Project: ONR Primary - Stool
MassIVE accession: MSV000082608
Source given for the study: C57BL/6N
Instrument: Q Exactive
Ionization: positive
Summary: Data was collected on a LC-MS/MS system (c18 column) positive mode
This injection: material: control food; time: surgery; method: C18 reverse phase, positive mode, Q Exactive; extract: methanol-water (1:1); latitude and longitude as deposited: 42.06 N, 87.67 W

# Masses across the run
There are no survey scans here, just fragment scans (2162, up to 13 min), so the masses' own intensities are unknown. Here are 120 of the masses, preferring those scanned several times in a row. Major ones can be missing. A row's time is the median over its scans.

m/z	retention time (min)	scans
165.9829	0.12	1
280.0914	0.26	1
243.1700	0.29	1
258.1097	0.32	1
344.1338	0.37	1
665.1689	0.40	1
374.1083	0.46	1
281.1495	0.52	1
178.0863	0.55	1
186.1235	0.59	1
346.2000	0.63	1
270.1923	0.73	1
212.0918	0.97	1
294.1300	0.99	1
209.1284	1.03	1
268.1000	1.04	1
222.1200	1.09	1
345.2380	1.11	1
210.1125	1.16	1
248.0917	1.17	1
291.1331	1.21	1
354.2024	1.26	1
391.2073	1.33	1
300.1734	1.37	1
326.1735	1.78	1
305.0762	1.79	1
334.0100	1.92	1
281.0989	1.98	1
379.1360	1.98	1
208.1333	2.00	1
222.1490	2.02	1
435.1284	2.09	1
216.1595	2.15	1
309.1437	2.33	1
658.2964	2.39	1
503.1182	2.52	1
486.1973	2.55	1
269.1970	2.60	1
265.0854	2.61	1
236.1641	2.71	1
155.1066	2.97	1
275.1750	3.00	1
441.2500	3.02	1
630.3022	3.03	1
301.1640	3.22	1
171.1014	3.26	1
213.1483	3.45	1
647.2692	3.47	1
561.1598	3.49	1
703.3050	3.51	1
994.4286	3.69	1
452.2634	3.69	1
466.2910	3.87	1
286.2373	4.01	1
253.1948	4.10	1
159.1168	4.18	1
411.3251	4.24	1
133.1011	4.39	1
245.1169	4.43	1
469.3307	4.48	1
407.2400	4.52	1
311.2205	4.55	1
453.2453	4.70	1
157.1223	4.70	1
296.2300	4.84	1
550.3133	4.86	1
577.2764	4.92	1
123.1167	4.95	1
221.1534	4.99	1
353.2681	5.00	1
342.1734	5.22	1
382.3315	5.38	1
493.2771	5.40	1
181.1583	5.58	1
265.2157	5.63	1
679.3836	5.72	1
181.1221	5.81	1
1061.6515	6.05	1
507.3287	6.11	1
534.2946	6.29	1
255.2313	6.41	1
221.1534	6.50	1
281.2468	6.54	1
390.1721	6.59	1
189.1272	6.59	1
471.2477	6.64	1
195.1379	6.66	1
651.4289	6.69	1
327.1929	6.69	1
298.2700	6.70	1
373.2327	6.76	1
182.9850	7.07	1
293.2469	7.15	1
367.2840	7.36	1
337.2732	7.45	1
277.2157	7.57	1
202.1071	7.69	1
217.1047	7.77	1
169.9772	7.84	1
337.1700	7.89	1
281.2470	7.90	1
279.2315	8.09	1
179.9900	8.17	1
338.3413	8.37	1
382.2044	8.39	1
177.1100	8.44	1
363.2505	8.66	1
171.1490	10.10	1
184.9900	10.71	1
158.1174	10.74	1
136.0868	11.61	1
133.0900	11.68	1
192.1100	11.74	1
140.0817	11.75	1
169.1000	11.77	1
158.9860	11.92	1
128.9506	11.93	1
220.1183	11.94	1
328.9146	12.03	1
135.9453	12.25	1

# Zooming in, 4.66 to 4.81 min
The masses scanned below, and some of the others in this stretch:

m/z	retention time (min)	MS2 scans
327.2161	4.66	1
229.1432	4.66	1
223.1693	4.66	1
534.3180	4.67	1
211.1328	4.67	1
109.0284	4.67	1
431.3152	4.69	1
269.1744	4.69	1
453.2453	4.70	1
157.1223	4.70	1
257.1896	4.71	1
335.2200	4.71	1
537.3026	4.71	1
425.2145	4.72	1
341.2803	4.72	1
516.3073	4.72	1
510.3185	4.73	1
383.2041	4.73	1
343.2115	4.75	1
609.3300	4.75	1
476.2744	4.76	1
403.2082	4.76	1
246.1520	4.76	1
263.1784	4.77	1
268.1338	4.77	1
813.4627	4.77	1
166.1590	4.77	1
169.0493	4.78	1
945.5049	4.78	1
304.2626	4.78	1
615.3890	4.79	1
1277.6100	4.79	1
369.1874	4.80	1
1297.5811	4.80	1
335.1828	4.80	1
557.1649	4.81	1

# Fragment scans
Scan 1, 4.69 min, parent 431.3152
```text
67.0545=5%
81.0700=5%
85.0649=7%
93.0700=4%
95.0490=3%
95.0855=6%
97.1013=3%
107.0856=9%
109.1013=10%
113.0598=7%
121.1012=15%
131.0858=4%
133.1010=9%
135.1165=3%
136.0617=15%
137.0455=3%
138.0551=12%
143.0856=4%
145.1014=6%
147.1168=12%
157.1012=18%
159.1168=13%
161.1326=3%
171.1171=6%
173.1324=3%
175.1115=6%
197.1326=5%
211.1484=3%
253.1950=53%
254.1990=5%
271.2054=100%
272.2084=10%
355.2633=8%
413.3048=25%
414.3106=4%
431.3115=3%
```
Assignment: Composition C27H43O4+; not identified further. Class: Steroids and steroid derivatives.
Annotated peaks:
- 67.0545 C5H7+
- 81.0700 C6H9+
- 85.0649 C5H9O+
- 95.0855 C7H11+
- 107.0856 C8H11+
- 109.1013 C8H13+
- 113.0598 C6H9O2+
- 121.1012 C9H13+
- 131.0858 C10H11+
- 133.1010 C10H13+
- 145.1014 C11H13+
- 147.1168 C11H15+
- 157.1012 C12H13+
- 159.1168 C12H15+
- 171.1171 C13H15+
- 175.1115 C12H15O+
- 197.1326 C15H17+
- 253.1950 C19H25+
- 271.2054 C19H27O+
- 355.2633 C24H35O2+ (C3H8O2 lost)
- 413.3048 C27H41O3+ (H2O lost)
- 431.3115 precursor

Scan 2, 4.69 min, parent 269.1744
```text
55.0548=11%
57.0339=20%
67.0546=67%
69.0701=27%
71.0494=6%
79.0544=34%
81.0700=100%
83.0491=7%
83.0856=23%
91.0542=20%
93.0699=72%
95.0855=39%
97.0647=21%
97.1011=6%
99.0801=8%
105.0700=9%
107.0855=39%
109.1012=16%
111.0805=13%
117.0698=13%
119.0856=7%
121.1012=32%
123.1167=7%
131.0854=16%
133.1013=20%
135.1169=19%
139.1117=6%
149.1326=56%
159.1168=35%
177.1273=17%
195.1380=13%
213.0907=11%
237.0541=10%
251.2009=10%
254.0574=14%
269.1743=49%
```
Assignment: Composition C15H25O4+; not identified further.
Annotated peaks:
- 55.0548 C4H7+
- 57.0339 C3H5O+
- 67.0546 C5H7+
- 69.0701 C5H9+
- 71.0494 C4H7O+
- 79.0544 C6H7+
- 81.0700 C6H9+
- 83.0491 C5H7O+
- 83.0856 C6H11+
- 91.0542 C7H7+
- 93.0699 C7H9+
- 95.0855 C7H11+
- 97.0647 C6H9O+
- 97.1011 C7H13+
- 99.0801 C6H11O+
- 105.0700 C8H9+
- 107.0855 C8H11+
- 109.1012 C8H13+
- 111.0805 C7H11O+
- 117.0698 C9H9+
- 119.0856 C9H11+
- 121.1012 C9H13+
- 123.1167 C9H15+
- 131.0854 C10H11+
- 133.1013 C10H13+
- 135.1169 C10H15+
- 139.1117 C9H15O+
- 149.1326 C11H17+
- 159.1168 C12H15+
- 177.1273 C12H17O+ (C3H8O3 lost)
- 195.1380 C12H19O2+ (C3H6O2 lost)
- 269.1743 precursor

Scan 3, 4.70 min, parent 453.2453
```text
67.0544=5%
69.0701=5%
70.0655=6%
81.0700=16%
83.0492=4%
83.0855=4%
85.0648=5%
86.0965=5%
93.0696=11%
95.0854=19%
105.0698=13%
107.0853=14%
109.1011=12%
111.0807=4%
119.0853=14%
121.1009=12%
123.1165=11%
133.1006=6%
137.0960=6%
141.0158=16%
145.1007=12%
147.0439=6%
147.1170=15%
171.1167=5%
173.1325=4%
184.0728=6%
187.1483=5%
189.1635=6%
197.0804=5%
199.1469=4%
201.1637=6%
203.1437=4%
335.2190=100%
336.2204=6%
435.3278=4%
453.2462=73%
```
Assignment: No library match. Candidate ion formulas, none certain: C22H38NaO8+, score 0.19. By mass alone: 147.1170 C11H15+, 145.1007 C11H13+, 137.0960 C9H13O+, 133.1006 C10H13+, 123.1165 C9H15+, 121.1009 C9H13+, 119.0853 C9H11+, 109.1011 C8H13+, 107.0853 C8H11+, 105.0698 C8H9+, 95.0854 C7H11+, 93.0696 C7H9+, 86.0965 C5H12N+, 81.0700 C6H9+, 70.0655 C4H8N+, 67.0544 C5H7+.

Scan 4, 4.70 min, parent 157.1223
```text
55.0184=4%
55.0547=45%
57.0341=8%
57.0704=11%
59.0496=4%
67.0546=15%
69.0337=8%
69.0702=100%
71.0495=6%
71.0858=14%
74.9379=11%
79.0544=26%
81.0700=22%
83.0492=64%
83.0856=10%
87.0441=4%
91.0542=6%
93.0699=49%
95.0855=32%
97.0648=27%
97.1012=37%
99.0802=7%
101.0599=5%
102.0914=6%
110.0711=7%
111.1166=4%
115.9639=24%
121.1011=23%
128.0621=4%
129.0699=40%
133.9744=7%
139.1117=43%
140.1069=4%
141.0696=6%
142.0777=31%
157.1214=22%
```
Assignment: Likely formula C9H16O2 ([M+H]+, ion C9H17O2+). Class: Lactones.
Possible structures for C9H16O2 [M+H]+ (probability):
- 0.07 Hept-trans-2-en-1-yl acetate, CCCCC=CCOC(C)=O
- 0.06 hex-2-en-1-yl propanoate, CCCC=CCOC(=O)CC
- 0.04 Delta-nonalactone, CCCCC1CCCC(=O)O1
- 0.03 Allyl hexanoate, C=CCOC(=O)CCCCC
- 0.80 other
Annotated peaks:
- 55.0547 C4H7+
- 57.0341 C3H5O+
- 57.0704 C4H9+
- 59.0496 C3H7O+ (C6H10O lost)
- 67.0546 C5H7+ (C4H10O2 lost)
- 69.0337 C4H5O+ (C5H12O lost)
- 69.0702 C5H9+ (C4H8O2 lost)
- 71.0495 C4H7O+ (C5H10O lost)
- 71.0858 C5H11+ (C4H6O2 lost)
- 79.0544 C6H7+
- 81.0700 C6H9+ (C3H8O2 lost)
- 83.0492 C5H7O+ (C4H10O lost)
- 83.0856 C6H11+ (C3H6O2 lost)
- 87.0441 C4H7O2+ (C5H10 lost)
- 91.0542 C7H7+
- 93.0699 C7H9+
- 95.0855 C7H11+ (C2H6O2 lost)
- 97.0648 C6H9O+ (C3H8O lost)
- 97.1012 C7H13+ (C2H4O2 lost)
- 99.0802 C6H11O+ (C3H6O lost)
- 101.0599 C5H9O2+ (C4H8 lost)
- 121.1011 C9H13+ (2 H2O lost)
- 139.1117 C9H15O+ (H2O lost)
- 157.1214 precursor

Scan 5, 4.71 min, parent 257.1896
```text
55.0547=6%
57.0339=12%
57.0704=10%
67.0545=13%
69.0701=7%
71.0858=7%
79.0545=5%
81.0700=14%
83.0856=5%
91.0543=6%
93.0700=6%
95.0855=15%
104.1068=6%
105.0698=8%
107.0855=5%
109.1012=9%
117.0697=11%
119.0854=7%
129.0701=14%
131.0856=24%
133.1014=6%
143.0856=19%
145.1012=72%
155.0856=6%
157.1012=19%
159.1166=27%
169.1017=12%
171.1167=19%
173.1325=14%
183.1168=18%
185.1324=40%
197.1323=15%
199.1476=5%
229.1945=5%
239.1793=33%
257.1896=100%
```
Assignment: Composition C18H25O+; not identified further.
Annotated peaks:
- 55.0547 C4H7+
- 57.0339 C3H5O+
- 57.0704 C4H9+
- 67.0545 C5H7+
- 69.0701 C5H9+
- 71.0858 C5H11+
- 79.0545 C6H7+
- 81.0700 C6H9+
- 83.0856 C6H11+
- 91.0543 C7H7+
- 93.0700 C7H9+
- 95.0855 C7H11+
- 105.0698 C8H9+
- 107.0855 C8H11+
- 109.1012 C8H13+
- 117.0697 C9H9+
- 119.0854 C9H11+
- 129.0701 C10H9+
- 131.0856 C10H11+
- 133.1014 C10H13+
- 143.0856 C11H11+
- 145.1012 C11H13+
- 155.0856 C12H11+
- 157.1012 C12H13+
- 159.1166 C12H15+ (C6H10O lost)
- 169.1017 C13H13+ (C5H12O lost)
- 171.1167 C13H15+ (C5H10O lost)
- 173.1325 C13H17+ (C5H8O lost)
- 183.1168 C14H15+ (C4H10O lost)
- 185.1324 C14H17+ (C4H8O lost)
- 197.1323 C15H17+ (C3H8O lost)
- 199.1476 C15H19+ (C3H6O lost)
- 229.1945 C17H25+ (CO lost)
- 239.1793 C18H23+ (H2O lost)
- 257.1896 precursor

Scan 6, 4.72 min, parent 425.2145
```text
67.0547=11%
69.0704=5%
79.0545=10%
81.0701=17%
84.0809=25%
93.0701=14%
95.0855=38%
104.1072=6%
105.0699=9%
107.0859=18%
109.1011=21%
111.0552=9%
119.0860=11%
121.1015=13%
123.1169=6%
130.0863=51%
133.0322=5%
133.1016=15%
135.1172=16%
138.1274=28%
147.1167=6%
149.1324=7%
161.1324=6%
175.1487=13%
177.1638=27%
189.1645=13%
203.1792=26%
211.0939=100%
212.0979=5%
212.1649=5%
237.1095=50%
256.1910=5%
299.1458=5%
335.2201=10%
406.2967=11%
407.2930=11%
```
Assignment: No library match. Formula: undetermined. By mass alone: 161.1324 C12H17+, 149.1324 C11H17+, 147.1167 C11H15+, 138.1274 C9H16N+, 135.1172 C10H15+, 133.1016 C10H13+, 130.0863 C6H12NO2+, 123.1169 C9H15+, 121.1015 C9H13+, 119.0860 C9H11+, 111.0552 C5H7N2O+, 109.1011 C8H13+, 107.0859 C8H11+, 105.0699 C8H9+, 104.1072 C5H14NO+, 95.0855 C7H11+, 93.0701 C7H9+, 84.0809 C5H10N+, 81.0701 C6H9+, 79.0545 C6H7+, 69.0704 C5H9+, 67.0547 C5H7+. Commonly read as 84.0809 (lysine or pipecolate immonium), though other structures fit.

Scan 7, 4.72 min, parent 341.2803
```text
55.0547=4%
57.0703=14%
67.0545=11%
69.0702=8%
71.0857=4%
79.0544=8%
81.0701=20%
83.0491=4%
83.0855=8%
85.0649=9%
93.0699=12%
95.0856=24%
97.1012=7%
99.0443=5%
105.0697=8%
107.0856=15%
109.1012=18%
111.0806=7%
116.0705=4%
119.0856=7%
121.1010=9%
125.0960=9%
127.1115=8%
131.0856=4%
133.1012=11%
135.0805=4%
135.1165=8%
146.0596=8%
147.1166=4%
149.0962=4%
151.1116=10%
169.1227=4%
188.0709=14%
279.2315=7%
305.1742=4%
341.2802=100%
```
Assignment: Ion formula probably C19H37N2O3+. This scan alone may not settle the call.
Annotated peaks:
- 55.0547 C4H7+
- 57.0703 C4H9+
- 67.0545 C5H7+
- 69.0702 C5H9+
- 71.0857 C5H11+
- 79.0544 C6H7+
- 81.0701 C6H9+
- 83.0491 C5H7O+
- 83.0855 C6H11+
- 85.0649 C5H9O+
- 93.0699 C7H9+
- 95.0856 C7H11+
- 97.1012 C7H13+
- 99.0443 C5H7O2+
- 105.0697 C8H9+
- 107.0856 C8H11+
- 109.1012 C8H13+
- 111.0806 C7H11O+
- 116.0705 C5H10NO2+
- 119.0856 C9H11+
- 121.1010 C9H13+
- 125.0960 C8H13O+
- 127.1115 C8H15O+
- 131.0856 C10H11+
- 133.1012 C10H13+
- 135.0805 C9H11O+
- 135.1165 C10H15+
- 146.0596 C9H8NO+
- 147.1166 C11H15+
- 149.0962 C10H13O+
- 151.1116 C10H15O+
- 169.1227 C10H17O2+
- 279.2315 C18H31O2+ (CH6N2O lost)
- 341.2802 precursor

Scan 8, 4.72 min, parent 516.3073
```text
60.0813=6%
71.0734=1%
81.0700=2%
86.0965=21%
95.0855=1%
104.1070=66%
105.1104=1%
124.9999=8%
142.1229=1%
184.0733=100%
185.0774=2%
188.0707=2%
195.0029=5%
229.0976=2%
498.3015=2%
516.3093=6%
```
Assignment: LPC 18:4, C26H46NO7P, [M+H]+; lysophosphatidylcholine by its class-specific fragments.
Annotated peaks:
- 60.0813 C3H10N+
- 86.0965 C5H12N+
- 104.1070 C5H14NO+
- 124.9999 C2H6O4P+
- 184.0733 C5H15NO4P+
- 516.3093 precursor

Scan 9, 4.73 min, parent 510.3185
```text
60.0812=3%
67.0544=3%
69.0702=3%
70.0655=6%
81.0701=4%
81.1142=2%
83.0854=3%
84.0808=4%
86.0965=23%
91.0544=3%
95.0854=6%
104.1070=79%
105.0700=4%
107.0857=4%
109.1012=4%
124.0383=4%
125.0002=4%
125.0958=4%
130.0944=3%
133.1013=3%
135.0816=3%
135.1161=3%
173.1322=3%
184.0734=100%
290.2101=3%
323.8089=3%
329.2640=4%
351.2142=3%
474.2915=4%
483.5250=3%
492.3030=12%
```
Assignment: Tentatively the lipid LPC 16:1;O (C24H48NO8P, [M+H]+).
Annotated peaks:
- 70.0655 C4H8N+
- 84.0808 C5H10N+
- 86.0965 C5H12N+
- 95.0854 C7H11+
- 104.1070 C5H14NO+
- 109.1012 C8H13+
- 125.0002 C2H6O4P+
- 125.0958 C8H13O+
- 184.0734 C5H15NO4P+

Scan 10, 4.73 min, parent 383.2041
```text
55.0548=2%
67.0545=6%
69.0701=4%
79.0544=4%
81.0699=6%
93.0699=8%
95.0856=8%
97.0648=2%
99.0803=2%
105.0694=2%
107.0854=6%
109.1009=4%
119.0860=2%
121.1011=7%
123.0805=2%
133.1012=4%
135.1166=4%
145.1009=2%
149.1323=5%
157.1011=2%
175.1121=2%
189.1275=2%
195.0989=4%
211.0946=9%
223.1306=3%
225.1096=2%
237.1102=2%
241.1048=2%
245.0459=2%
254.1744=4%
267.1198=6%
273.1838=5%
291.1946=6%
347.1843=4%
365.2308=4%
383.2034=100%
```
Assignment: Ion formula probably C18H32NaO7+. This ion alone may not settle the call.
Annotated peaks:
- 55.0548 C4H7+
- 67.0545 C5H7+
- 69.0701 C5H9+
- 79.0544 C6H7+
- 81.0699 C6H9+
- 93.0699 C7H9+
- 95.0856 C7H11+
- 97.0648 C6H9O+
- 99.0803 C6H11O+
- 105.0694 C8H9+
- 107.0854 C8H11+
- 109.1009 C8H13+
- 119.0860 C9H11+
- 121.1011 C9H13+
- 123.0805 C8H11O+
- 133.1012 C10H13+
- 135.1166 C10H15+
- 145.1009 C11H13+
- 149.1323 C11H17+
- 157.1011 C12H13+
- 175.1121 C12H15O+
- 189.1275 C13H17O+
- 195.0989 C9H16NaO3+
- 211.0946 C9H16NaO4+
- 223.1306 C11H20NaO3+
- 225.1096 C10H18NaO4+
- 237.1102 C11H18NaO4+
- 241.1048 C10H18NaO5+
- 267.1198 C12H20NaO5+
- 291.1946 C18H27O3+
- 383.2034 precursor

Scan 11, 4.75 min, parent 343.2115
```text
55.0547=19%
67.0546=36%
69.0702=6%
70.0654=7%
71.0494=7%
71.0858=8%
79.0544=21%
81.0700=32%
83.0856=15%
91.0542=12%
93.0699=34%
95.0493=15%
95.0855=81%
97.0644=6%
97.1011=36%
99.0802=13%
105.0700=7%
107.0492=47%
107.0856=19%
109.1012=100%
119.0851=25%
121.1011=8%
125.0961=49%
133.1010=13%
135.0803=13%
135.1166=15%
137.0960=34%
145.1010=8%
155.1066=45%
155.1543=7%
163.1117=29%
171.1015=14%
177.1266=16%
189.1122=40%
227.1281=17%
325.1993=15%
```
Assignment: Composition C18H31O6+; not identified further.
Annotated peaks:
- 55.0547 C4H7+
- 67.0546 C5H7+
- 69.0702 C5H9+
- 71.0494 C4H7O+
- 71.0858 C5H11+
- 79.0544 C6H7+
- 81.0700 C6H9+
- 83.0856 C6H11+
- 91.0542 C7H7+
- 93.0699 C7H9+
- 95.0493 C6H7O+
- 95.0855 C7H11+
- 97.0644 C6H9O+
- 97.1011 C7H13+
- 99.0802 C6H11O+
- 105.0700 C8H9+
- 107.0492 C7H7O+
- 107.0856 C8H11+
- 109.1012 C8H13+
- 119.0851 C9H11+
- 121.1011 C9H13+
- 125.0961 C8H13O+
- 133.1010 C10H13+
- 135.0803 C9H11O+
- 135.1166 C10H15+
- 137.0960 C9H13O+
- 145.1010 C11H13+
- 155.1066 C9H15O2+
- 163.1117 C11H15O+
- 171.1015 C9H15O3+
- 177.1266 C12H17O+
- 189.1122 C9H17O4+
- 227.1281 C12H19O4+

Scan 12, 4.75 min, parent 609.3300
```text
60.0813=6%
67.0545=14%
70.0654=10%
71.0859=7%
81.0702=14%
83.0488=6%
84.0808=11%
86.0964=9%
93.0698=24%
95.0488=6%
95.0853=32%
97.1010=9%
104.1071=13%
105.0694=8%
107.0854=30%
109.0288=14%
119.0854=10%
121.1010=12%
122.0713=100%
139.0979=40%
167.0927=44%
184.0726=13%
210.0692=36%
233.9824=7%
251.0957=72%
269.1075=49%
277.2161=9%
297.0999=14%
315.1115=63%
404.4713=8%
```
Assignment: Ion formula probably C33H45N4O7+. This scan alone may not settle the call.
Annotated peaks:
- 60.0813 C3H10N+
- 67.0545 C5H7+
- 70.0654 C4H8N+
- 71.0859 C5H11+
- 81.0702 C6H9+
- 83.0488 C5H7O+
- 84.0808 C5H10N+
- 86.0964 C5H12N+
- 93.0698 C7H9+
- 95.0488 C6H7O+
- 95.0853 C7H11+
- 97.1010 C7H13+
- 104.1071 C5H14NO+
- 105.0694 C8H9+
- 107.0854 C8H11+
- 109.0288 C6H5O2+
- 119.0854 C9H11+
- 121.1010 C9H13+
- 122.0713 C6H8N3+
- 139.0979 C6H11N4+
- 167.0927 C7H11N4O+
- 269.1075 C19H13N2+
- 277.2161 C18H29O2+
- 297.0999 C17H15NO4+•
- 315.1115 C20H15N2O2+

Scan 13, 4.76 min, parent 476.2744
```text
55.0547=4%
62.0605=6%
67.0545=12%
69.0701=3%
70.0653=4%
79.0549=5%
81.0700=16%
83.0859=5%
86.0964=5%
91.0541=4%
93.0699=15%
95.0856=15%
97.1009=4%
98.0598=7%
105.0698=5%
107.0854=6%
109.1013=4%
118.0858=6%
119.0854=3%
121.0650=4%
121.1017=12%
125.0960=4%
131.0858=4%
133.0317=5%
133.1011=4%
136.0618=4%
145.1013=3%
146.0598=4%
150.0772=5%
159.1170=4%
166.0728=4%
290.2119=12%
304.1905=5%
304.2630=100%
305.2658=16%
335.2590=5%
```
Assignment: [M+H]+ of C23H42NO7P; a weak lead is GP-NAE 18:3, CCC=CCC=CCC=CCCCCCCCC(=O)NCCOP(=O)(O)OCC(O)CO or something close to it. Class: Glycerophospholipids.
Possible structures for C23H42NO7P [M+H]+ (probability):
- 0.39 GP-NAE 18:3, CCC=CCC=CCC=CCCCCCCCC(=O)NCCOP(=O)(O)OCC(O)CO
- 0.61 other
Annotated peaks:
- 62.0605 C2H8NO+
- 67.0545 C5H7+
- 70.0653 C4H8N+
- 79.0549 C6H7+
- 81.0700 C6H9+
- 83.0859 C6H11+
- 86.0964 C5H12N+
- 91.0541 C7H7+
- 93.0699 C7H9+
- 95.0856 C7H11+
- 97.1009 C7H13+
- 98.0598 C5H8NO+
- 105.0698 C8H9+
- 107.0854 C8H11+
- 118.0858 C5H12NO2+
- 121.1017 C9H13+
- 125.0960 C8H13O+
- 131.0858 C10H11+
- 133.1011 C10H13+
- 290.2119 C18H28NO2+
- 304.2630 C20H34NO+
- 335.2590 C21H35O3+

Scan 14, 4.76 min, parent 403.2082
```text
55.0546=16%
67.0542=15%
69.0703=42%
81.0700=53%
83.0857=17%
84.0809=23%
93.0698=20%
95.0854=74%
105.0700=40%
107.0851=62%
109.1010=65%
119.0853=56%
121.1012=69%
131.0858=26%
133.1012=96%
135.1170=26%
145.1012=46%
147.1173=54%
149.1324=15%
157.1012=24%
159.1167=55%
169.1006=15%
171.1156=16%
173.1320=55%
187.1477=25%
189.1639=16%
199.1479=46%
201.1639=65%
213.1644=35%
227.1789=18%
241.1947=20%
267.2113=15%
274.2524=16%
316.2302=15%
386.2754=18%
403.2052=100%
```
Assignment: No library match. Candidate ion formulas, none certain: C18H31N2O8+, score 0.12. By mass alone: 173.1320 C13H17+, 169.1006 C13H13+, 159.1167 C12H15+, 157.1012 C12H13+, 149.1324 C11H17+, 147.1173 C11H15+, 145.1012 C11H13+, 135.1170 C10H15+, 133.1012 C10H13+, 131.0858 C10H11+, 121.1012 C9H13+, 119.0853 C9H11+, 109.1010 C8H13+, 107.0851 C8H11+, 105.0700 C8H9+, 95.0854 C7H11+, 93.0698 C7H9+, 84.0809 C5H10N+, 83.0857 C6H11+, 81.0700 C6H9+, 69.0703 C5H9+, 67.0542 C5H7+, 55.0546 C4H7+. Commonly read as 84.0809 (lysine or pipecolate immonium), though other structures fit.

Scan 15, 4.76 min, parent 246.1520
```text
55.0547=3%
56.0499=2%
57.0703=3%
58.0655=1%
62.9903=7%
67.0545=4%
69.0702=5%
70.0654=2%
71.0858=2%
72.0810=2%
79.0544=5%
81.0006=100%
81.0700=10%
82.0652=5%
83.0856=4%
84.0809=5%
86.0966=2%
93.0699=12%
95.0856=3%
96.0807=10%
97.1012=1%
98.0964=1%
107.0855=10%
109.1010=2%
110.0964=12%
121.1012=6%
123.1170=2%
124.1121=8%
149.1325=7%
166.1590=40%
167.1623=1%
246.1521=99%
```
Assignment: Composition C12H24NO2S+; not identified further. Class: Sulfonyls.
Annotated peaks:
- 62.9903 CH3OS+
- 67.0545 C5H7+
- 69.0702 C5H9+
- 79.0544 C6H7+
- 81.0006 CH5O2S+
- 81.0700 C6H9+
- 82.0652 C5H8N+
- 83.0856 C6H11+
- 84.0809 C5H10N+
- 93.0699 C7H9+
- 96.0807 C6H10N+
- 107.0855 C8H11+
- 110.0964 C7H12N+
- 121.1012 C9H13+
- 124.1121 C8H14N+
- 149.1325 C11H17+
- 166.1590 C11H20N+ (CH4O2S lost)
- 246.1521 precursor

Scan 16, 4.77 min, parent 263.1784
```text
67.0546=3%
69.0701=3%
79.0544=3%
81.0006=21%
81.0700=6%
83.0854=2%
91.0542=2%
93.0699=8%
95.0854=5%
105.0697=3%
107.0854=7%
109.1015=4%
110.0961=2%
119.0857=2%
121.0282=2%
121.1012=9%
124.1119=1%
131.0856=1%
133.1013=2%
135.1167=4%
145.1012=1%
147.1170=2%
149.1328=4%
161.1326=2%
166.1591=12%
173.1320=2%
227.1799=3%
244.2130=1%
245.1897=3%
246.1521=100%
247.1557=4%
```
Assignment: Composition C12H27N2O2S+; not identified further.
Possible structures for C12H23NO2S [M+NH4]+ (probability):
- 0.13 CS(=O)(=O)CCCCCCCCCCC#N (in silico)
- 0.87 other
Annotated peaks:
- 81.0006 CH5O2S+
- 81.0700 C6H9+
- 93.0699 C7H9+
- 95.0854 C7H11+
- 107.0854 C8H11+
- 109.1015 C8H13+
- 121.1012 C9H13+
- 135.1167 C10H15+
- 149.1328 C11H17+
- 166.1591 C11H20N+
- 246.1521 C12H24NO2S+ (NH3 lost)

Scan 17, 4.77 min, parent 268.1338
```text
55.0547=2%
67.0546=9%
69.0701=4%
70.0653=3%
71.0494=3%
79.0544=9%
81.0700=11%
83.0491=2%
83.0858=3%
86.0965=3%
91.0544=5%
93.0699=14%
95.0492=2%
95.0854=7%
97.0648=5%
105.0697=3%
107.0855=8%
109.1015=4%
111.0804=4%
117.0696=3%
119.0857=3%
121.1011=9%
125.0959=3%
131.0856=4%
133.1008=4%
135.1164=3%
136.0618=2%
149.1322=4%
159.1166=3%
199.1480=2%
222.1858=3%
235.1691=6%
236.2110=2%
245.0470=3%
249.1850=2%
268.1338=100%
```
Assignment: Composition C12H23NNaO2S+; not identified further. This ion alone may not settle the call.
Annotated peaks:
- 55.0547 C4H7+
- 67.0546 C5H7+
- 69.0701 C5H9+
- 70.0653 C4H8N+
- 71.0494 C4H7O+
- 79.0544 C6H7+
- 81.0700 C6H9+
- 83.0491 C5H7O+
- 83.0858 C6H11+
- 86.0965 C5H12N+
- 91.0544 C7H7+
- 93.0699 C7H9+
- 95.0492 C6H7O+
- 95.0854 C7H11+
- 97.0648 C6H9O+
- 105.0697 C8H9+
- 107.0855 C8H11+
- 109.1015 C8H13+
- 111.0804 C7H11O+
- 117.0696 C9H9+
- 119.0857 C9H11+
- 121.1011 C9H13+
- 125.0959 C8H13O+
- 131.0856 C10H11+
- 133.1008 C10H13+
- 135.1164 C10H15+
- 149.1322 C11H17+
- 159.1166 C12H15+
- 268.1338 precursor

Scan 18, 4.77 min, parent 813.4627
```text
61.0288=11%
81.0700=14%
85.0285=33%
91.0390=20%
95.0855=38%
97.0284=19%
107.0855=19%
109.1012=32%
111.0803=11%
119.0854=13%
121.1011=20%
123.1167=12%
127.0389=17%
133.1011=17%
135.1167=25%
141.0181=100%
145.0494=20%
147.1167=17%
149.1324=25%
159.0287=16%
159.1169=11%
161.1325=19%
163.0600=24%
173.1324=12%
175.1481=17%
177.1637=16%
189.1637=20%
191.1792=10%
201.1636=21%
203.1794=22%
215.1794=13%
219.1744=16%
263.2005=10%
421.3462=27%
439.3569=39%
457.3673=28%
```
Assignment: [M+H]+ of C42H68O15; a weak lead is Kudzusaponin SA1, CC1(C)CC2C3=CCC4C5(C)CCC(OC6OC(C(=O)O)C(O)C(O)C6OC6OC(CO)C(O)C(O)C6O)C(C)(CO)C5CCC4(C)C3(C)CCC2(C)C(O)C1O or something close to it.
Possible structures for C42H68O15 [M+H]+ (probability):
- 0.09 Kudzusaponin SA1, CC1(C)CC2C3=CCC4C5(C)CCC(OC6OC(C(=O)O)C(O)C(O)C6OC6OC(CO)C(O)C(O)C6O)C(C)(CO)C5CCC4(C)C3(C)CCC2(C)C(O)C1O
- 0.05 CC1(CO)CCC2(CO)C(O)CC3(C)C(=CCC4C5(C)CCC(OC6OC(C(=O)O)C(O)C(OC7OC(CO)C(O)C(O)C7O)C6O)C(C)(C)C5CCC43C)C2C1
- 0.86 other
Annotated peaks:
- 61.0288 C2H5O2+
- 81.0700 C6H9+
- 85.0285 C4H5O2+
- 91.0390 C3H7O3+
- 95.0855 C7H11+
- 97.0284 C5H5O2+
- 107.0855 C8H11+
- 109.1012 C8H13+
- 111.0803 C7H11O+
- 119.0854 C9H11+
- 121.1011 C9H13+
- 123.1167 C9H15+
- 127.0389 C6H7O3+
- 133.1011 C10H13+
- 135.1167 C10H15+
- 141.0181 C6H5O4+
- 145.0494 C6H9O4+
- 147.1167 C11H15+
- 149.1324 C11H17+
- 159.0287 C6H7O5+
- 159.1169 C12H15+
- 161.1325 C12H17+
- 163.0600 C6H11O5+
- 173.1324 C13H17+
- 175.1481 C13H19+
- 177.1637 C13H21+
- 189.1637 C14H21+
- 191.1792 C14H23+
- 201.1636 C15H21+
- 203.1794 C15H23+
- 215.1794 C16H23+
- 219.1744 C15H23O+
- 263.2005 C17H27O2+
- 421.3462 C30H45O+
- 439.3569 C30H47O2+
- 457.3673 C30H49O3+

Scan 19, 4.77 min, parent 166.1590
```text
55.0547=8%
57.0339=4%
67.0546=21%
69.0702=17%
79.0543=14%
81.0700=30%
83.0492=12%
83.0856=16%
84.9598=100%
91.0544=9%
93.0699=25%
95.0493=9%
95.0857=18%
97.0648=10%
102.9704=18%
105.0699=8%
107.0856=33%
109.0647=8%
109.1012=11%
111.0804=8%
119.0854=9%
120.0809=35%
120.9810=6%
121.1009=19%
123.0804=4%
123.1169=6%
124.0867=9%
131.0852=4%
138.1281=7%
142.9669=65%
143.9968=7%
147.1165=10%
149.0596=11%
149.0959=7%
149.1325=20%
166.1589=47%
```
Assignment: Ion formula probably C11H20N+.

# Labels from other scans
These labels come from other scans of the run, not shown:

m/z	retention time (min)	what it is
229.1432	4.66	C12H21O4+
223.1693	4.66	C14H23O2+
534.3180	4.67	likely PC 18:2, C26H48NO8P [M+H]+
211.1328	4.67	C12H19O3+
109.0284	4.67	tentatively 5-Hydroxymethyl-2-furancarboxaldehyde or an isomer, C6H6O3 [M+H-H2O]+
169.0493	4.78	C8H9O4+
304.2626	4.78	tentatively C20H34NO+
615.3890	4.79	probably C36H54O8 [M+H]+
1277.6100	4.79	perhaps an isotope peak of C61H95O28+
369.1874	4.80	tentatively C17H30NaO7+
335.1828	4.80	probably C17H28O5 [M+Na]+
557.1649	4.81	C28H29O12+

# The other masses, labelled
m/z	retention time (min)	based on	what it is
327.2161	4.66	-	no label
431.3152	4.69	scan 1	C27H43O4+
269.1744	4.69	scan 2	C15H25O4+
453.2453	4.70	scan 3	no label
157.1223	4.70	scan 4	probably C9H16O2 [M+H]+
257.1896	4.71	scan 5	C18H25O+
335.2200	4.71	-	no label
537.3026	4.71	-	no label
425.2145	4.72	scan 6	no label
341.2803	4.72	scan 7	tentatively C19H37N2O3+
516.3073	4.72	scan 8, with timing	LPC 18:4, C26H46NO7P [M+H]+, though it may just be [M+H-H2O]+ of the molecule that gives 534.3180 (likely PC 18:2)
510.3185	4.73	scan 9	tentatively LPC 16:1;O, C24H48NO8P [M+H]+
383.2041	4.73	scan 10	tentatively C18H32NaO7+
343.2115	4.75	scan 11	C18H31O6+
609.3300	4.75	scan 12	tentatively C33H45N4O7+
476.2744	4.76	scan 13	tentatively GP-NAE 18:3 or an isomer, C23H42NO7P [M+H]+
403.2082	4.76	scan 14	no label
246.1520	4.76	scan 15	C12H24NO2S+
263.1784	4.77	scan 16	C12H27N2O2S+
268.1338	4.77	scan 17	probably C12H23NNaO2S+
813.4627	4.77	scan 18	tentatively Kudzusaponin SA1 or an isomer, C42H68O15 [M+H]+
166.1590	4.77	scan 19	tentatively C11H20N+
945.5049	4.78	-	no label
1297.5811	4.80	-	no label